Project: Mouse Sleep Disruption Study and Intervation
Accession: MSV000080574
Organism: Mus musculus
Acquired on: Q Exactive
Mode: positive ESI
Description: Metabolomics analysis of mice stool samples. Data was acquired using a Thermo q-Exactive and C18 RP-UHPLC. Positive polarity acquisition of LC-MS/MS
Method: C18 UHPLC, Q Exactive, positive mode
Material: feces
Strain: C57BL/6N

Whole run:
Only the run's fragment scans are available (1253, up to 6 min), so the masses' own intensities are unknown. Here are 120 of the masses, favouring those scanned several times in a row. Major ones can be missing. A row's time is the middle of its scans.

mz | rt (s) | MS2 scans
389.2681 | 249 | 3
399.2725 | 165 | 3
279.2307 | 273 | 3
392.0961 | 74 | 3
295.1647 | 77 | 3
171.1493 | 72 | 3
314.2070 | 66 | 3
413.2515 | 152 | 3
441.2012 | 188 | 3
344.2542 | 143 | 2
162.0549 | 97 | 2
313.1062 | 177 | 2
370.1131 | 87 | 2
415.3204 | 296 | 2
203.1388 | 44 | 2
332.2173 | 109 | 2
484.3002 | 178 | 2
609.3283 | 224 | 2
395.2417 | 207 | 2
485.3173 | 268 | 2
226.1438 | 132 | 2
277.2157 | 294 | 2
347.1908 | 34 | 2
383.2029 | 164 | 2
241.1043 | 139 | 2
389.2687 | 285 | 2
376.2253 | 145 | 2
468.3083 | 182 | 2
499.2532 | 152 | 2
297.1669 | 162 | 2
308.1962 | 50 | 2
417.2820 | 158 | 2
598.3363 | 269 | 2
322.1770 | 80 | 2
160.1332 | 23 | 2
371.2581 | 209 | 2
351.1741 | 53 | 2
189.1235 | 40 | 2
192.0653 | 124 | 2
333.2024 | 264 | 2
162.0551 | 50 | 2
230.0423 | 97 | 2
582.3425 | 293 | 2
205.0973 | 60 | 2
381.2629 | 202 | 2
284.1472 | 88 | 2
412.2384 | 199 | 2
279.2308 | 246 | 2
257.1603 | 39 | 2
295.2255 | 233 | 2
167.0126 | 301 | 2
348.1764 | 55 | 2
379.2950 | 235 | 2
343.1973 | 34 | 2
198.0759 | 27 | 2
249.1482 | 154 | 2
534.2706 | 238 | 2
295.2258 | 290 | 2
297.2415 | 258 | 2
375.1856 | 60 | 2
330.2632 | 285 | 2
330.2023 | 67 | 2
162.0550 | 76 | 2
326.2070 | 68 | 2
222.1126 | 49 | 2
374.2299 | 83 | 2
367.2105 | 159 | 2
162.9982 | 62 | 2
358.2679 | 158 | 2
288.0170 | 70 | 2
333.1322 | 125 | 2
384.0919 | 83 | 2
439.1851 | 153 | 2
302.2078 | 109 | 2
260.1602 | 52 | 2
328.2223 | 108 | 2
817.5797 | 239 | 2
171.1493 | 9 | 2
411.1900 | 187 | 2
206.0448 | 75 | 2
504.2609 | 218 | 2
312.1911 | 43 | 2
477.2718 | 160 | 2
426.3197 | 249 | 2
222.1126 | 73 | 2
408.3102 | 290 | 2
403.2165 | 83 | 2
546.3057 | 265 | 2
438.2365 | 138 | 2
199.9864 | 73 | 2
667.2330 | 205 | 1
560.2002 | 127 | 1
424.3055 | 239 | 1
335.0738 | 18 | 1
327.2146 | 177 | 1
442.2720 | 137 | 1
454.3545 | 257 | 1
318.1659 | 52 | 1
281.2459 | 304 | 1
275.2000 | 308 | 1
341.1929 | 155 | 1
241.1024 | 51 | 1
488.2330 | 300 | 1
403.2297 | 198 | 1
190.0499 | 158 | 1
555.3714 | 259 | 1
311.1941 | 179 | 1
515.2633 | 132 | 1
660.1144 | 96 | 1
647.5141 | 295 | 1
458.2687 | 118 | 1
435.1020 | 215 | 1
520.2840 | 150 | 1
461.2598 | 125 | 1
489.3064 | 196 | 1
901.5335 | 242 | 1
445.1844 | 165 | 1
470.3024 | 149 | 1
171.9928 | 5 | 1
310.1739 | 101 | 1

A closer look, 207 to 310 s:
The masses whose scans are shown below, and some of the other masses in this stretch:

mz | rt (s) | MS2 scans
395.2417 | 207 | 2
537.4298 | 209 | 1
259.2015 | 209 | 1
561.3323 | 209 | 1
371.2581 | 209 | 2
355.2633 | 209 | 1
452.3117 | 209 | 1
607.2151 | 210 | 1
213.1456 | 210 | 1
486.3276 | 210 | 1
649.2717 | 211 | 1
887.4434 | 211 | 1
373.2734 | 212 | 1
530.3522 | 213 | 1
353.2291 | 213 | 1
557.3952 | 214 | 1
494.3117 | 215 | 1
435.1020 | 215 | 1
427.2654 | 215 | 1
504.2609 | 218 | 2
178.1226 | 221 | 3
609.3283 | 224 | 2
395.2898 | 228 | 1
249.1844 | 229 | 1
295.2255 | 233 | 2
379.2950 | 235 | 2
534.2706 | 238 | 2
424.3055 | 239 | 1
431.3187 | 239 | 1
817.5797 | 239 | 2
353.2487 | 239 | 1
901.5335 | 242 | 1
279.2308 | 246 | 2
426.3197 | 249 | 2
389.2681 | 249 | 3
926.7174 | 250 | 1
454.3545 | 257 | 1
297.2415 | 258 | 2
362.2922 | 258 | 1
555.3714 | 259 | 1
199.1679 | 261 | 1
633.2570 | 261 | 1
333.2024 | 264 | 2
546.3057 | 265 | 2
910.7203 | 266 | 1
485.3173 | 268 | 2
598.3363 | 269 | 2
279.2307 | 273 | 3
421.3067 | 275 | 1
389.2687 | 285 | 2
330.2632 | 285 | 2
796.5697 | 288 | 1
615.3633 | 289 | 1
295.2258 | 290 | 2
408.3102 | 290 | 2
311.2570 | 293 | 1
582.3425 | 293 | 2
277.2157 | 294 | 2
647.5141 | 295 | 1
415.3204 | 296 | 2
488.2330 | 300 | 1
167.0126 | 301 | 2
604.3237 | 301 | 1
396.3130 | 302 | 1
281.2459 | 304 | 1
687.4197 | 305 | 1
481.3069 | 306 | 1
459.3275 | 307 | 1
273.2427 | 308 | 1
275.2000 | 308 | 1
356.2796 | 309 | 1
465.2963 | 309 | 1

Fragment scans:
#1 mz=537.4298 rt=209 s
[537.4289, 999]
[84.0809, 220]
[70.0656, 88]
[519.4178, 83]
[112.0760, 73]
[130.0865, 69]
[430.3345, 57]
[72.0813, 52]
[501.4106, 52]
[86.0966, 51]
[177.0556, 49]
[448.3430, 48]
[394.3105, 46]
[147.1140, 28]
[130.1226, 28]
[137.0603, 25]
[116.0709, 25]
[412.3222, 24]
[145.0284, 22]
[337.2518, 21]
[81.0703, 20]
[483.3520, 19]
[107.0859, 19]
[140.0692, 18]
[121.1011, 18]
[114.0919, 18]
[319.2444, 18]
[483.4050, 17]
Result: Precursor loses H2O to 519.4178, 2 H2O to 501.4106. Low-mass fragments fit 130.0865 C6H12NO2+, 121.1011 C9H13+, 116.0709 C5H10NO2+, 114.0919 C6H12NO+, 112.0760 C6H10NO+, 107.0859 C8H11+, 86.0966 C5H12N+, 84.0809 C5H10N+, 81.0703 C6H9+, 72.0813 C4H10N+, 70.0656 C4H8N+. Formula: undetermined. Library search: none.

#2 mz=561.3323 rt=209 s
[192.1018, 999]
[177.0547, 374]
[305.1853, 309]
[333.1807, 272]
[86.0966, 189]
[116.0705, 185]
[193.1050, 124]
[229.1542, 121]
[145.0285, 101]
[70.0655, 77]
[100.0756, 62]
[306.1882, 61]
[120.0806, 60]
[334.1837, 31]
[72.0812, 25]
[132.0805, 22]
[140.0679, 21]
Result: Ion formula probably C29H45N4O7+. Estimated probability 0.62.
Peaks: 333.1807 C18H25N2O4+; 305.1853 C17H25N2O3+; 229.1542 C11H21N2O3+; 192.1018 C11H14NO2+; 177.0547 C10H9O3+; 145.0285 C9H5O2+; 120.0806 C8H10N+; 116.0705 C5H10NO2+; 100.0756 C5H10NO+; 86.0966 C5H12N+; 70.0655 C4H8N+

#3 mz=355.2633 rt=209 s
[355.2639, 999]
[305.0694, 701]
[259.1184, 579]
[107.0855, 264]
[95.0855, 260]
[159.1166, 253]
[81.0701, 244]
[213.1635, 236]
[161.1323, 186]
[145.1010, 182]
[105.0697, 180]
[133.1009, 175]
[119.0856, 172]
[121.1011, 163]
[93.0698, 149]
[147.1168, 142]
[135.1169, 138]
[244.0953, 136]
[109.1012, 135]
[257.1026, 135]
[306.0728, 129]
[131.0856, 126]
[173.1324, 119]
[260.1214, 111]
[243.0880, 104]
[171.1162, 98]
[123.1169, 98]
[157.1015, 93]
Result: Ion formula probably C24H35O2+. Estimated probability 0.76.
Peaks: 355.2639 C24H35O2+ precursor; 213.1635 C16H21+; 173.1324 C13H17+; 171.1162 C13H15+; 161.1323 C12H17+; 159.1166 C12H15+; 157.1015 C12H13+; 147.1168 C11H15+; 145.1010 C11H13+; 135.1169 C10H15+; 133.1009 C10H13+; 131.0856 C10H11+; 123.1169 C9H15+; 121.1011 C9H13+; 119.0856 C9H11+; 109.1012 C8H13+; 107.0855 C8H11+; 105.0697 C8H9+; 95.0855 C7H11+; 93.0698 C7H9+; 81.0701 C6H9+

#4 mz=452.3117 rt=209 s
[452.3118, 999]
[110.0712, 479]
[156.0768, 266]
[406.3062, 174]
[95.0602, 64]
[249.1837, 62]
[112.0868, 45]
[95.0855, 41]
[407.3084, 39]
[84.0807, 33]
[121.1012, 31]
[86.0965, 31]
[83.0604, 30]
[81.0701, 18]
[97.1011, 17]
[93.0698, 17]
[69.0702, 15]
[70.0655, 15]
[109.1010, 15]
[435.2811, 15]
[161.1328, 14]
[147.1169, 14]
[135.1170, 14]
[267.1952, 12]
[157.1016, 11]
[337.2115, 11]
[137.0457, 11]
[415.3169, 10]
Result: Likely formula C24H41N3O5 ([M+H]+, ion C24H42N3O5+). Estimated probability 0.88. Likely class: Carboxylic acids and derivatives.
Peaks: 452.3118 C24H42N3O5+ precursor; 406.3062 C23H40N3O3+ loss of CH2O2; 249.1837 C16H25O2+; 156.0768 C6H10N3O2+; 121.1012 C9H13+; 112.0868 C5H10N3+; 110.0712 C5H8N3+; 95.0855 C7H11+; 95.0602 C5H7N2+; 86.0965 C5H12N+; 84.0807 C5H10N+; 83.0604 C4H7N2+
Candidates for C24H41N3O5 [M+H]+, with the chance of each: O=C(O)CCCCCCCCCCCCCCCCC(=O)NC(Cc1cnc[nH]1)C(=O)O (in silico) 0.09; O=C(CCCCCCCC1OC1CCCCCCCCO)NC(Cc1cnc[nH]1)C(=O)O (in silico) 0.05; something else 0.86

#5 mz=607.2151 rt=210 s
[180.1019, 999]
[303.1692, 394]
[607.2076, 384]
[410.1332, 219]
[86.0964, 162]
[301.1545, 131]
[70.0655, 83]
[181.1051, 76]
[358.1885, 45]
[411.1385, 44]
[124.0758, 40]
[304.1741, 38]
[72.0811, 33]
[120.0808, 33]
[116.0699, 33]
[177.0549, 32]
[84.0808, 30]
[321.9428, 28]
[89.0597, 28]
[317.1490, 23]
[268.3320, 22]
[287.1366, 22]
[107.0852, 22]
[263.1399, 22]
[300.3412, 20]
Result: Low-mass fragments fit 86.0964 C5H12N+, 70.0655 C4H8N+. Formula: undetermined. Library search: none.

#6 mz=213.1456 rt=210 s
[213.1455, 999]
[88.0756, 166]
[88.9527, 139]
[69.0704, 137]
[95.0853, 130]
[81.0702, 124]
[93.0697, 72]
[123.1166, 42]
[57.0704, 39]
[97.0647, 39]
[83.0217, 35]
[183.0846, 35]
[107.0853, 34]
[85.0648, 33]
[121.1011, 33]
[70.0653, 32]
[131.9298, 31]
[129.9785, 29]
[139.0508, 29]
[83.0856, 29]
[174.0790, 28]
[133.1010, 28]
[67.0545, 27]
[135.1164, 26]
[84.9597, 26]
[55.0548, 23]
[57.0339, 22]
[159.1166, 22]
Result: Low-mass fragments fit 57.0704 C4H9+. Formula: undetermined. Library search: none.

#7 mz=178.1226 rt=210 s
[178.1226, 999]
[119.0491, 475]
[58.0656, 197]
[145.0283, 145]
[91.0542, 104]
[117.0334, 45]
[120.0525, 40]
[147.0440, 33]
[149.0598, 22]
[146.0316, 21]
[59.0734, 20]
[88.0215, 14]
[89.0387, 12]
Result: Ion formula C11H16NO+; adduct and structure open. A better scan would help confirm this. Estimated probability 0.98.
Peaks: 178.1226 C11H16NO+ precursor; 119.0491 C8H7O+ loss of C3H9N; 91.0542 C7H7+ loss of C4H9NO; 58.0656 C3H8N+
Candidates for C11H16NO [M]+, with the chance of each: (2-formylphenyl)methyl-trimethylazanium, C[N+](C)(C)Cc1ccccc1C=O 0.28; trimethyl(phenacyl)azanium, C[N+](C)(C)CC(=O)c1ccccc1 0.16; (3-formylphenyl)methyl-trimethylazanium, C[N+](C)(C)Cc1cccc(C=O)c1 0.10; something else 0.46

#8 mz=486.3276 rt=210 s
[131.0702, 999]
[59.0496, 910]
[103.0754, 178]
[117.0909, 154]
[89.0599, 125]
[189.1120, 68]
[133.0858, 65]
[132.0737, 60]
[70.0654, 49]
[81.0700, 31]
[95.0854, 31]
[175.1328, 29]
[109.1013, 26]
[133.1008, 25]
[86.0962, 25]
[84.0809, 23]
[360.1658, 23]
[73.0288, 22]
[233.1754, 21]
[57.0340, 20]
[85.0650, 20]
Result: Low-mass fragments fit 89.0599 C4H9O2+, 59.0496 C3H7O+. Candidate ion formulas, none certain: C22H48NO10+, score 0.17. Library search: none.

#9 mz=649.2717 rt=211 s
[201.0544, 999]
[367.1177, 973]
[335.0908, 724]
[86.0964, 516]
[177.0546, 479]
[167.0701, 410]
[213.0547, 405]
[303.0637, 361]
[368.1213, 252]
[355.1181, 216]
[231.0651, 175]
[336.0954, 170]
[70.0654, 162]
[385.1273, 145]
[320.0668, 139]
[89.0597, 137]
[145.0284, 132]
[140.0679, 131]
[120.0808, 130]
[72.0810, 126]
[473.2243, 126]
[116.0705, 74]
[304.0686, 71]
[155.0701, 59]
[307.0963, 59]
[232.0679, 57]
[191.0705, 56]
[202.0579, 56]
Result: Likely formula C35H40N2O10 ([M+H]+, ion C35H41N2O10+). Estimated probability 0.84.
Peaks: 473.2243 C32H29N2O2+; 385.1273 C21H21O7+; 367.1177 C21H19O6+; 355.1181 C20H19O6+; 335.0908 C20H15O5+; 320.0668 C19H12O5+•; 307.0963 C19H15O4+; 303.0637 C19H11O4+; 231.0651 C13H11O4+; 213.0547 C13H9O3+; 201.0544 C12H9O3+; 191.0705 C11H11O3+; 177.0546 C10H9O3+; 167.0701 C9H11O3+; 155.0701 C8H11O3+; 145.0284 C9H5O2+; 120.0808 C8H10N+; 116.0705 C5H10NO2+; 86.0964 C5H12N+; 72.0810 C4H10N+; 70.0654 C4H8N+
Candidates for C35H40N2O10 [M+H]+, with the chance of each: COc1cc(C=CC(=O)NCCCCNC(=O)C=Cc2cc(OC)c3c(c2)C(CO)C(c2cc(OC)c(O)c(OC)c2)O3)ccc1O (in silico) 0.10; something else 0.90

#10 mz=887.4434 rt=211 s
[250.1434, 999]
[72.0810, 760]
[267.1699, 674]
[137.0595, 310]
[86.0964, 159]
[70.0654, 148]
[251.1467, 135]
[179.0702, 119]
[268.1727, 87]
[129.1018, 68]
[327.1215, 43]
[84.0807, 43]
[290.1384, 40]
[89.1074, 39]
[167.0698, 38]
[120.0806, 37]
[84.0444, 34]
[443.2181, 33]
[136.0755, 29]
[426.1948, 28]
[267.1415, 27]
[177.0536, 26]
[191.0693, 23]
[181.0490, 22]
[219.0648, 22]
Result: Low-mass fragments fit 86.0964 C5H12N+, 72.0810 C4H10N+, 70.0654 C4H8N+. Formula: undetermined. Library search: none.

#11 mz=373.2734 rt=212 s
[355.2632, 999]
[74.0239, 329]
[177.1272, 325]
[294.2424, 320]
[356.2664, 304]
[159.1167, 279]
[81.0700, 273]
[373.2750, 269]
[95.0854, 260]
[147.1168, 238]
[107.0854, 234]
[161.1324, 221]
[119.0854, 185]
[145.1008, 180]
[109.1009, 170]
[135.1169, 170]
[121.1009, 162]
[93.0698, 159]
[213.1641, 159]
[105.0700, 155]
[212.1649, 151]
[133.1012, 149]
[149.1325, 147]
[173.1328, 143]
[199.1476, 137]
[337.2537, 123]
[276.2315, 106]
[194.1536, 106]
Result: Ion formula probably C24H37O3+. Estimated probability 0.80.
Peaks: 373.2750 C24H37O3+ precursor; 355.2632 C24H35O2+ loss of H2O; 337.2537 C24H33O+ loss of 2 H2O; 213.1641 C16H21+; 199.1476 C15H19+; 177.1272 C12H17O+; 173.1328 C13H17+; 161.1324 C12H17+; 159.1167 C12H15+; 149.1325 C11H17+; 147.1168 C11H15+; 145.1008 C11H13+; 135.1169 C10H15+; 133.1012 C10H13+; 121.1009 C9H13+; 119.0854 C9H11+; 109.1009 C8H13+; 107.0854 C8H11+; 105.0700 C8H9+; 95.0854 C7H11+; 93.0698 C7H9+; 81.0700 C6H9+

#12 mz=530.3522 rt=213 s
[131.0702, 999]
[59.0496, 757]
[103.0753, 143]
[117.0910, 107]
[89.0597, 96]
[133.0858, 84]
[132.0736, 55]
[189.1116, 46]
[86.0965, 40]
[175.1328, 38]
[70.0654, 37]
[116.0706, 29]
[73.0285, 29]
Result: Low-mass fragments fit 89.0597 C4H9O2+, 59.0496 C3H7O+. Candidate ion formulas, none certain: C24H52NO11+, score 0.28; C28H52NO6S+, score 0.14. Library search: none.

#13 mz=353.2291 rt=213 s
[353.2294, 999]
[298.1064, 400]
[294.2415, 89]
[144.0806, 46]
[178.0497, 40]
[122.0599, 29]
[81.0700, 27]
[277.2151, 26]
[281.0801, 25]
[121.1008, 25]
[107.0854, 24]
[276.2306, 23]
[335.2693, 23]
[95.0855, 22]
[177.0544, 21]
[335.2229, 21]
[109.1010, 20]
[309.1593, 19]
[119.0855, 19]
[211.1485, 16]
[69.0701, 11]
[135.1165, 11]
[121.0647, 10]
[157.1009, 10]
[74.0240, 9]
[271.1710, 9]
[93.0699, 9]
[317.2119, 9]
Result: Ion formula probably C18H34NaO5+.

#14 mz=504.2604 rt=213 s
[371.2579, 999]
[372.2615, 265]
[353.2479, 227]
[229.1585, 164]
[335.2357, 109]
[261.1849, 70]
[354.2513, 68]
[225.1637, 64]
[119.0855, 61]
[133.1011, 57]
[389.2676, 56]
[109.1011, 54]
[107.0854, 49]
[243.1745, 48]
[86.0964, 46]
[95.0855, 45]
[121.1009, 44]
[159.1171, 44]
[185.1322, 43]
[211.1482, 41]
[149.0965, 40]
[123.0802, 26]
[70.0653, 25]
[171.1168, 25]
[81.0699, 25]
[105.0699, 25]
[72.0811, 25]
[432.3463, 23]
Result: Ion formula C24H42NO8S+; adduct and structure open.

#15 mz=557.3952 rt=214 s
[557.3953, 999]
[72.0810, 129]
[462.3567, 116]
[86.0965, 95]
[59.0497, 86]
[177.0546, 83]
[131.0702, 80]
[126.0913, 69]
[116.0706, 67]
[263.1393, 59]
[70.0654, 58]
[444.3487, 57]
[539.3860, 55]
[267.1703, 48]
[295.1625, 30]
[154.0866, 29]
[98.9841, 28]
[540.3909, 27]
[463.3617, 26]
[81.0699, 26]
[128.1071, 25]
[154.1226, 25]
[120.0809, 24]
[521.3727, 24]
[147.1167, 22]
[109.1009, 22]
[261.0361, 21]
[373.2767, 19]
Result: Ion formula probably C33H53N2O5+. Estimated probability 0.53.
Peaks: 557.3953 C33H53N2O5+ precursor; 539.3860 C33H51N2O4+ loss of H2O; 521.3727 C33H49N2O3+ loss of 2 H2O; 462.3567 C28H48NO4+ loss of C5H5NO; 444.3487 C28H46NO3+; 267.1703 C14H23N2O3+; 263.1393 C14H19N2O3+; 177.0546 C10H9O3+; 154.1226 C9H16NO+; 154.0866 C8H12NO2+; 147.1167 C11H15+; 131.0702 C6H11O3+; 128.1071 C7H14NO+; 126.0913 C7H12NO+; 120.0809 C8H10N+; 116.0706 C5H10NO2+; 109.1009 C8H13+; 86.0965 C5H12N+; 81.0699 C6H9+; 72.0810 C4H10N+; 70.0654 C4H8N+; 59.0497 C3H7O+

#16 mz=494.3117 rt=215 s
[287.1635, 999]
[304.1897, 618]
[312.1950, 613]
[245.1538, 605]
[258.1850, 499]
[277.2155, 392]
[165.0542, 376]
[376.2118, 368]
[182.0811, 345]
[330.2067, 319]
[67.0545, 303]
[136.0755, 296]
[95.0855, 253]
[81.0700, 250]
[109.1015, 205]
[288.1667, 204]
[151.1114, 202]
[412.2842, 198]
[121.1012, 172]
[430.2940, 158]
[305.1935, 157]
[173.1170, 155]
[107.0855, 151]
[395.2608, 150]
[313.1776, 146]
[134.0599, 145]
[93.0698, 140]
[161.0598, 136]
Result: Likely formula C27H43NO7 ([M+H]+, ion C27H44NO7+). Estimated probability 0.88.
Peaks: 430.2940 C26H40NO4+ loss of CH2O2 + H2O; 412.2842 C26H38NO3+; 376.2118 C21H30NO5+; 330.2067 C20H28NO3+; 312.1950 C17H28O5+•; 304.1897 C18H26NO3+; 287.1635 C18H23O3+; 277.2155 C18H29O2+; 258.1850 C17H24NO+; 245.1538 C16H21O2+; 182.0811 C9H12NO3+; 173.1170 C9H17O3+; 165.0542 C9H9O3+; 161.0598 C10H9O2+; 151.1114 C10H15O+; 136.0755 C8H10NO+; 134.0599 C8H8NO+; 121.1012 C9H13+; 109.1015 C8H13+; 107.0855 C8H11+; 95.0855 C7H11+; 93.0698 C7H9+; 81.0700 C6H9+; 67.0545 C5H7+

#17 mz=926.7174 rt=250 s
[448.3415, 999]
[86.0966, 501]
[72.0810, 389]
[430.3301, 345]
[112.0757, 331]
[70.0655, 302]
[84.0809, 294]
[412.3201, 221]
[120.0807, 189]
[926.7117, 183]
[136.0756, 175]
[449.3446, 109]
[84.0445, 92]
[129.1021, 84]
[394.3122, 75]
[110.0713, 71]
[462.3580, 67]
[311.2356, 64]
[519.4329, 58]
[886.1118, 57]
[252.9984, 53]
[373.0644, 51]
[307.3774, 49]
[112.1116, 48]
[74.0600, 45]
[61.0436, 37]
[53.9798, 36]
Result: Low-mass fragments fit 120.0807 C8H10N+, 86.0966 C5H12N+, 84.0809 C5H10N+, 84.0445 C4H6NO+, 72.0810 C4H10N+, 70.0655 C4H8N+. Formula: undetermined. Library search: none.

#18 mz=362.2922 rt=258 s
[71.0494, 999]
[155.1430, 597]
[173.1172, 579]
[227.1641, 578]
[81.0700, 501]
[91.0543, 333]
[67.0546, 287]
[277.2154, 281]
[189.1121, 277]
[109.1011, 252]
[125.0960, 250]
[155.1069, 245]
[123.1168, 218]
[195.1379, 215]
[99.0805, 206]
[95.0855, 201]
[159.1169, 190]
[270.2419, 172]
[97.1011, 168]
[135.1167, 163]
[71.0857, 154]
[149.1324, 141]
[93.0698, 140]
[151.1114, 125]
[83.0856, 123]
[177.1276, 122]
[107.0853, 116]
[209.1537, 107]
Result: Tentatively the lipid FA 19:1;O3 (C19H36O5, [M+NH4]+). A better scan would help confirm this. Estimated probability 0.54.
Peaks: 277.2154 C18H29O2+; 270.2419 C16H32NO2+ loss of C3H8O3; 195.1379 C12H19O2+; 189.1121 C9H17O4+; 177.1276 C12H17O+; 173.1172 C9H17O3+; 159.1169 C12H15+; 155.1430 C10H19O+; 155.1069 C9H15O2+; 151.1114 C10H15O+; 149.1324 C11H17+; 135.1167 C10H15+; 125.0960 C8H13O+; 123.1168 C9H15+; 109.1011 C8H13+; 107.0853 C8H11+; 99.0805 C6H11O+; 97.1011 C7H13+; 95.0855 C7H11+; 93.0698 C7H9+; 91.0543 C7H7+; 83.0856 C6H11+; 81.0700 C6H9+; 71.0857 C5H11+; 71.0494 C4H7O+; 67.0546 C5H7+

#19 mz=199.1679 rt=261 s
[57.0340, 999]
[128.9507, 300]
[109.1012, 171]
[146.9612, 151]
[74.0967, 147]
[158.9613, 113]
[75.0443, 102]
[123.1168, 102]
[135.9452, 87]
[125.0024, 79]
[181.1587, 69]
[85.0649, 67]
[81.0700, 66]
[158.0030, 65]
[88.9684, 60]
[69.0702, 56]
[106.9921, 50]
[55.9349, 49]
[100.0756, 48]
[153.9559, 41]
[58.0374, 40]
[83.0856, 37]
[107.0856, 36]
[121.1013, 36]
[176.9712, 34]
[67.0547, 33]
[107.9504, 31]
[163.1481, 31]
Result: Likely formula C12H22O2 ([M+H]+, ion C12H23O2+). Estimated probability 0.87.
Peaks: 181.1587 C12H21O+ loss of H2O; 123.1168 C9H15+ loss of C3H8O2; 109.1012 C8H13+ loss of C4H10O2; 85.0649 C5H9O+; 81.0700 C6H9+; 75.0443 C3H7O2+; 69.0702 C5H9+; 57.0340 C3H5O+

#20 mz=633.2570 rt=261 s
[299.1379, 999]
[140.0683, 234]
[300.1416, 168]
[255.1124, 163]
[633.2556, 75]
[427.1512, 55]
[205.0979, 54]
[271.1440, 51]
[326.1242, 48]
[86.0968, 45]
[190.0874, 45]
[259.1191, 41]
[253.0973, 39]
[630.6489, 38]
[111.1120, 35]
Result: Ion formula probably C33H37N4O9+. Estimated probability 0.53.
Peaks: 633.2556 C33H37N4O9+ precursor; 326.1242 C15H20NO7+; 299.1379 C17H19N2O3+; 271.1440 C16H19N2O2+; 255.1124 C15H15N2O2+; 205.0979 C11H13N2O2+; 190.0874 C11H12NO2+; 140.0683 C5H8N4O+•; 86.0968 C5H12N+

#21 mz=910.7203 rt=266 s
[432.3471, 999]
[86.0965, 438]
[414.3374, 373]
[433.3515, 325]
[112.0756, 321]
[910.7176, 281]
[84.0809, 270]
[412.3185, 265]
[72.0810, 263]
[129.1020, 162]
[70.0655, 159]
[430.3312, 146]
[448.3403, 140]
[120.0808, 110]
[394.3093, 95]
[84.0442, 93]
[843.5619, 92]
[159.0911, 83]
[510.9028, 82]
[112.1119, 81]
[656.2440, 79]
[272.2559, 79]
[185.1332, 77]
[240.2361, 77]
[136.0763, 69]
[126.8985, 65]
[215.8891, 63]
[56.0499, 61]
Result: Low-mass fragments fit 159.0911 C10H11N2+, 136.0763 C8H10NO+, 120.0808 C8H10N+, 112.1119 C7H14N+, 86.0965 C5H12N+, 84.0809 C5H10N+, 84.0442 C4H6NO+, 72.0810 C4H10N+, 70.0655 C4H8N+, 56.0499 C3H6N+. Formula: undetermined. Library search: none.

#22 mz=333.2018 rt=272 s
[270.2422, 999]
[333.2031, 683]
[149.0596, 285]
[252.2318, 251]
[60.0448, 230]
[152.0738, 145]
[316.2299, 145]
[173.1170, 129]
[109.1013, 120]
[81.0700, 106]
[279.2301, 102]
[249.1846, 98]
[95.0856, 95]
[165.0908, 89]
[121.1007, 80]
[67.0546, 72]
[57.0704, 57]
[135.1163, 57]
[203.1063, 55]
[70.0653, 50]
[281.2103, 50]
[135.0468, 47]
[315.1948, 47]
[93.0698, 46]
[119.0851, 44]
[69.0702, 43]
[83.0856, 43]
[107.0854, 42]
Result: Ion formula probably C18H30NaO4+. A better scan would help confirm this. Some main peaks are unassigned, so the spectrum may be mixed.

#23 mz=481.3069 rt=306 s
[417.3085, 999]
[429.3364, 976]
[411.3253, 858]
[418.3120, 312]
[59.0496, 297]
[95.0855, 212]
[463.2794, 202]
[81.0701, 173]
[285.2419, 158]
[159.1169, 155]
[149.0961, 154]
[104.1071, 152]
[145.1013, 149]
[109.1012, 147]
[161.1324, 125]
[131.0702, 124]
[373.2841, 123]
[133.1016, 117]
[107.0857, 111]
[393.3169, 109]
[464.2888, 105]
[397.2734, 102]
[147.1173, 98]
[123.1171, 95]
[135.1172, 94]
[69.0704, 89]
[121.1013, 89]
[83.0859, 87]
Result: Low-mass fragments fit 161.1324 C12H17+, 159.1169 C12H15+, 147.1173 C11H15+, 145.1013 C11H13+, 135.1172 C10H15+, 133.1016 C10H13+, 123.1171 C9H15+, 121.1013 C9H13+, 109.1012 C8H13+, 107.0857 C8H11+, 104.1071 C5H14NO+, 95.0855 C7H11+, 83.0859 C6H11+, 81.0701 C6H9+, 69.0704 C5H9+, 59.0496 C3H7O+. Formula: undetermined. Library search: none.

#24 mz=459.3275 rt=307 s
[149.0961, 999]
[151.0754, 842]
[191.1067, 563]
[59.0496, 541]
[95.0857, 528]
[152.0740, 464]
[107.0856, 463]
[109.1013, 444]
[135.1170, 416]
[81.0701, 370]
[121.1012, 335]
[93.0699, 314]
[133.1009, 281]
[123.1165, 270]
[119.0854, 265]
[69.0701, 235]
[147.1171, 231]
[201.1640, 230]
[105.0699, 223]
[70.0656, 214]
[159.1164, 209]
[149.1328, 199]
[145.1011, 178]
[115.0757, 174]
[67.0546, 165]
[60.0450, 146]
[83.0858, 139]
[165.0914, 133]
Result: Low-mass fragments fit 159.1164 C12H15+, 149.1328 C11H17+, 147.1171 C11H15+, 145.1011 C11H13+, 135.1170 C10H15+, 133.1009 C10H13+, 123.1165 C9H15+, 121.1012 C9H13+, 119.0854 C9H11+, 115.0757 C6H11O2+, 109.1013 C8H13+, 107.0856 C8H11+, 105.0699 C8H9+, 95.0857 C7H11+, 93.0699 C7H9+, 83.0858 C6H11+, 81.0701 C6H9+, 70.0656 C4H8N+, 69.0701 C5H9+, 67.0546 C5H7+, 60.0450 C2H6NO+, 59.0496 C3H7O+. Formula: undetermined. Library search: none.

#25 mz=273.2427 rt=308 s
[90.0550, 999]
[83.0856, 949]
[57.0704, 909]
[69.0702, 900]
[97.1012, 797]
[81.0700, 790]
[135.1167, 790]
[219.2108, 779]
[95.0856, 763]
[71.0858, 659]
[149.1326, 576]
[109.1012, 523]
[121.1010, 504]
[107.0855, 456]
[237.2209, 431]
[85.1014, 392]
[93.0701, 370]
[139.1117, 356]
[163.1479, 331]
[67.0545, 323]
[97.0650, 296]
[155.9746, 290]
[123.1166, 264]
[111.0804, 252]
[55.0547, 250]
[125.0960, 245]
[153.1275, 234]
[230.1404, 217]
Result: Likely formula C16H32O3 ([M+H]+, ion C16H33O3+). Estimated probability 0.98. Likely class: Fatty Acyls.
Peaks: 237.2209 C16H29O+ loss of 2 H2O; 219.2108 C16H27+ loss of 3 H2O; 149.1326 C11H17+; 139.1117 C9H15O+; 135.1167 C10H15+; 125.0960 C8H13O+; 123.1166 C9H15+; 121.1010 C9H13+; 111.0804 C7H11O+; 109.1012 C8H13+; 107.0855 C8H11+; 97.1012 C7H13+; 97.0650 C6H9O+; 95.0856 C7H11+; 93.0701 C7H9+; 85.1014 C6H13+; 83.0856 C6H11+; 81.0700 C6H9+; 71.0858 C5H11+; 69.0702 C5H9+; 67.0545 C5H7+; 57.0704 C4H9+; 55.0547 C4H7+

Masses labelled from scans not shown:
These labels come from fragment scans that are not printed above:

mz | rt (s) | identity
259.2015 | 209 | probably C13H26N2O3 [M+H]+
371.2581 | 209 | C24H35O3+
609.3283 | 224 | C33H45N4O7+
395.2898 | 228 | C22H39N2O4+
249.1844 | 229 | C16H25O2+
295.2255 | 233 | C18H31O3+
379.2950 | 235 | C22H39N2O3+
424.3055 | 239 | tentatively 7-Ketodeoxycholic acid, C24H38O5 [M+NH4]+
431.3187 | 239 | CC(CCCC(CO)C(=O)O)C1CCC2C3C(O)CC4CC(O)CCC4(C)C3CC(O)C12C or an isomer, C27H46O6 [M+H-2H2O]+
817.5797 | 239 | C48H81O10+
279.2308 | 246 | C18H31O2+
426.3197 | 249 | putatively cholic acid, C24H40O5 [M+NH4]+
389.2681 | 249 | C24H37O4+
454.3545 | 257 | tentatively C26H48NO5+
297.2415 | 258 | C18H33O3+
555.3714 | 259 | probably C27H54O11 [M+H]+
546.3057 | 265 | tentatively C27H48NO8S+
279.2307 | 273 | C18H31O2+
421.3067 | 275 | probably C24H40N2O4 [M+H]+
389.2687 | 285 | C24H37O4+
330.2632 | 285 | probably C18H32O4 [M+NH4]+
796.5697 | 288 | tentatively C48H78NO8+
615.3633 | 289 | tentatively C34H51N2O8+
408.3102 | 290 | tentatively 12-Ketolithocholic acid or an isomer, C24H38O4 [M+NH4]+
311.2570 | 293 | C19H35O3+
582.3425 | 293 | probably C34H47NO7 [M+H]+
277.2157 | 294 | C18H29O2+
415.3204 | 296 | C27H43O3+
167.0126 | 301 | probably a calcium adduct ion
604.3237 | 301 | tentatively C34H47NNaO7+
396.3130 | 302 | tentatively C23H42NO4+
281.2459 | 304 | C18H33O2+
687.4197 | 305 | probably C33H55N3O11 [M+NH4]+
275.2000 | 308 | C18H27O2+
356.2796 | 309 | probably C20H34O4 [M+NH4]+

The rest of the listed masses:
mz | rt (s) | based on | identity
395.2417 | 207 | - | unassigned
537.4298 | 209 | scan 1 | unassigned
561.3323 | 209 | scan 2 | tentatively C29H45N4O7+
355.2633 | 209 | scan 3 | tentatively C24H35O2+
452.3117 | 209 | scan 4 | probably C24H41N3O5 [M+H]+
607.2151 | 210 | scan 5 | unassigned
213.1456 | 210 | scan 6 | unassigned
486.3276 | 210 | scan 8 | unassigned
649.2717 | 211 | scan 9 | probably C35H40N2O10 [M+H]+
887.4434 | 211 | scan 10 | unassigned
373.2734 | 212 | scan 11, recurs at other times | tentatively C24H37O3+ (perhaps background, or a peak's tail)
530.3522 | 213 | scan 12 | unassigned
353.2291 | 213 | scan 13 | tentatively C18H34NaO5+
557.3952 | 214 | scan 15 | tentatively C33H53N2O5+
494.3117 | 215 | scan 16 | probably C27H43NO7 [M+H]+
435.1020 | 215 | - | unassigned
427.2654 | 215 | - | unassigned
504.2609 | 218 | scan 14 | probably C24H42NO8S+
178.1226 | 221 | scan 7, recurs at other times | probably C11H16NO+ (perhaps background, or a peak's tail)
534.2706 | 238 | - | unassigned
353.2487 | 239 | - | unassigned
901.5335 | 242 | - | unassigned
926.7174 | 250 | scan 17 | unassigned
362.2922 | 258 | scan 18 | tentatively FA 19:1;O3, C19H36O5 [M+NH4]+
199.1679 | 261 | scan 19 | probably C12H22O2 [M+H]+
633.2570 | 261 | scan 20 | tentatively C33H37N4O9+
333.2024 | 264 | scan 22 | tentatively C18H30NaO4+ (the spectrum may be mixed)
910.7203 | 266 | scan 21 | unassigned
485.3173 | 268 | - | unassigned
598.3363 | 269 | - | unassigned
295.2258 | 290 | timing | probably [M+H-H2O]+ of the molecule that gives 330.2632 (C18H32O4)
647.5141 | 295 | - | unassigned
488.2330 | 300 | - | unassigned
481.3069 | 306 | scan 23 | unassigned
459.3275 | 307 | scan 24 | unassigned
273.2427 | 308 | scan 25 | probably C16H32O3 [M+H]+
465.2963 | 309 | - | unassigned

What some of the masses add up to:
- At 285 s, 2 masses probably come from one molecule, C18H32O4: 330.2632 [M+NH4]+ and 295.2258 [M+H-H2O]+.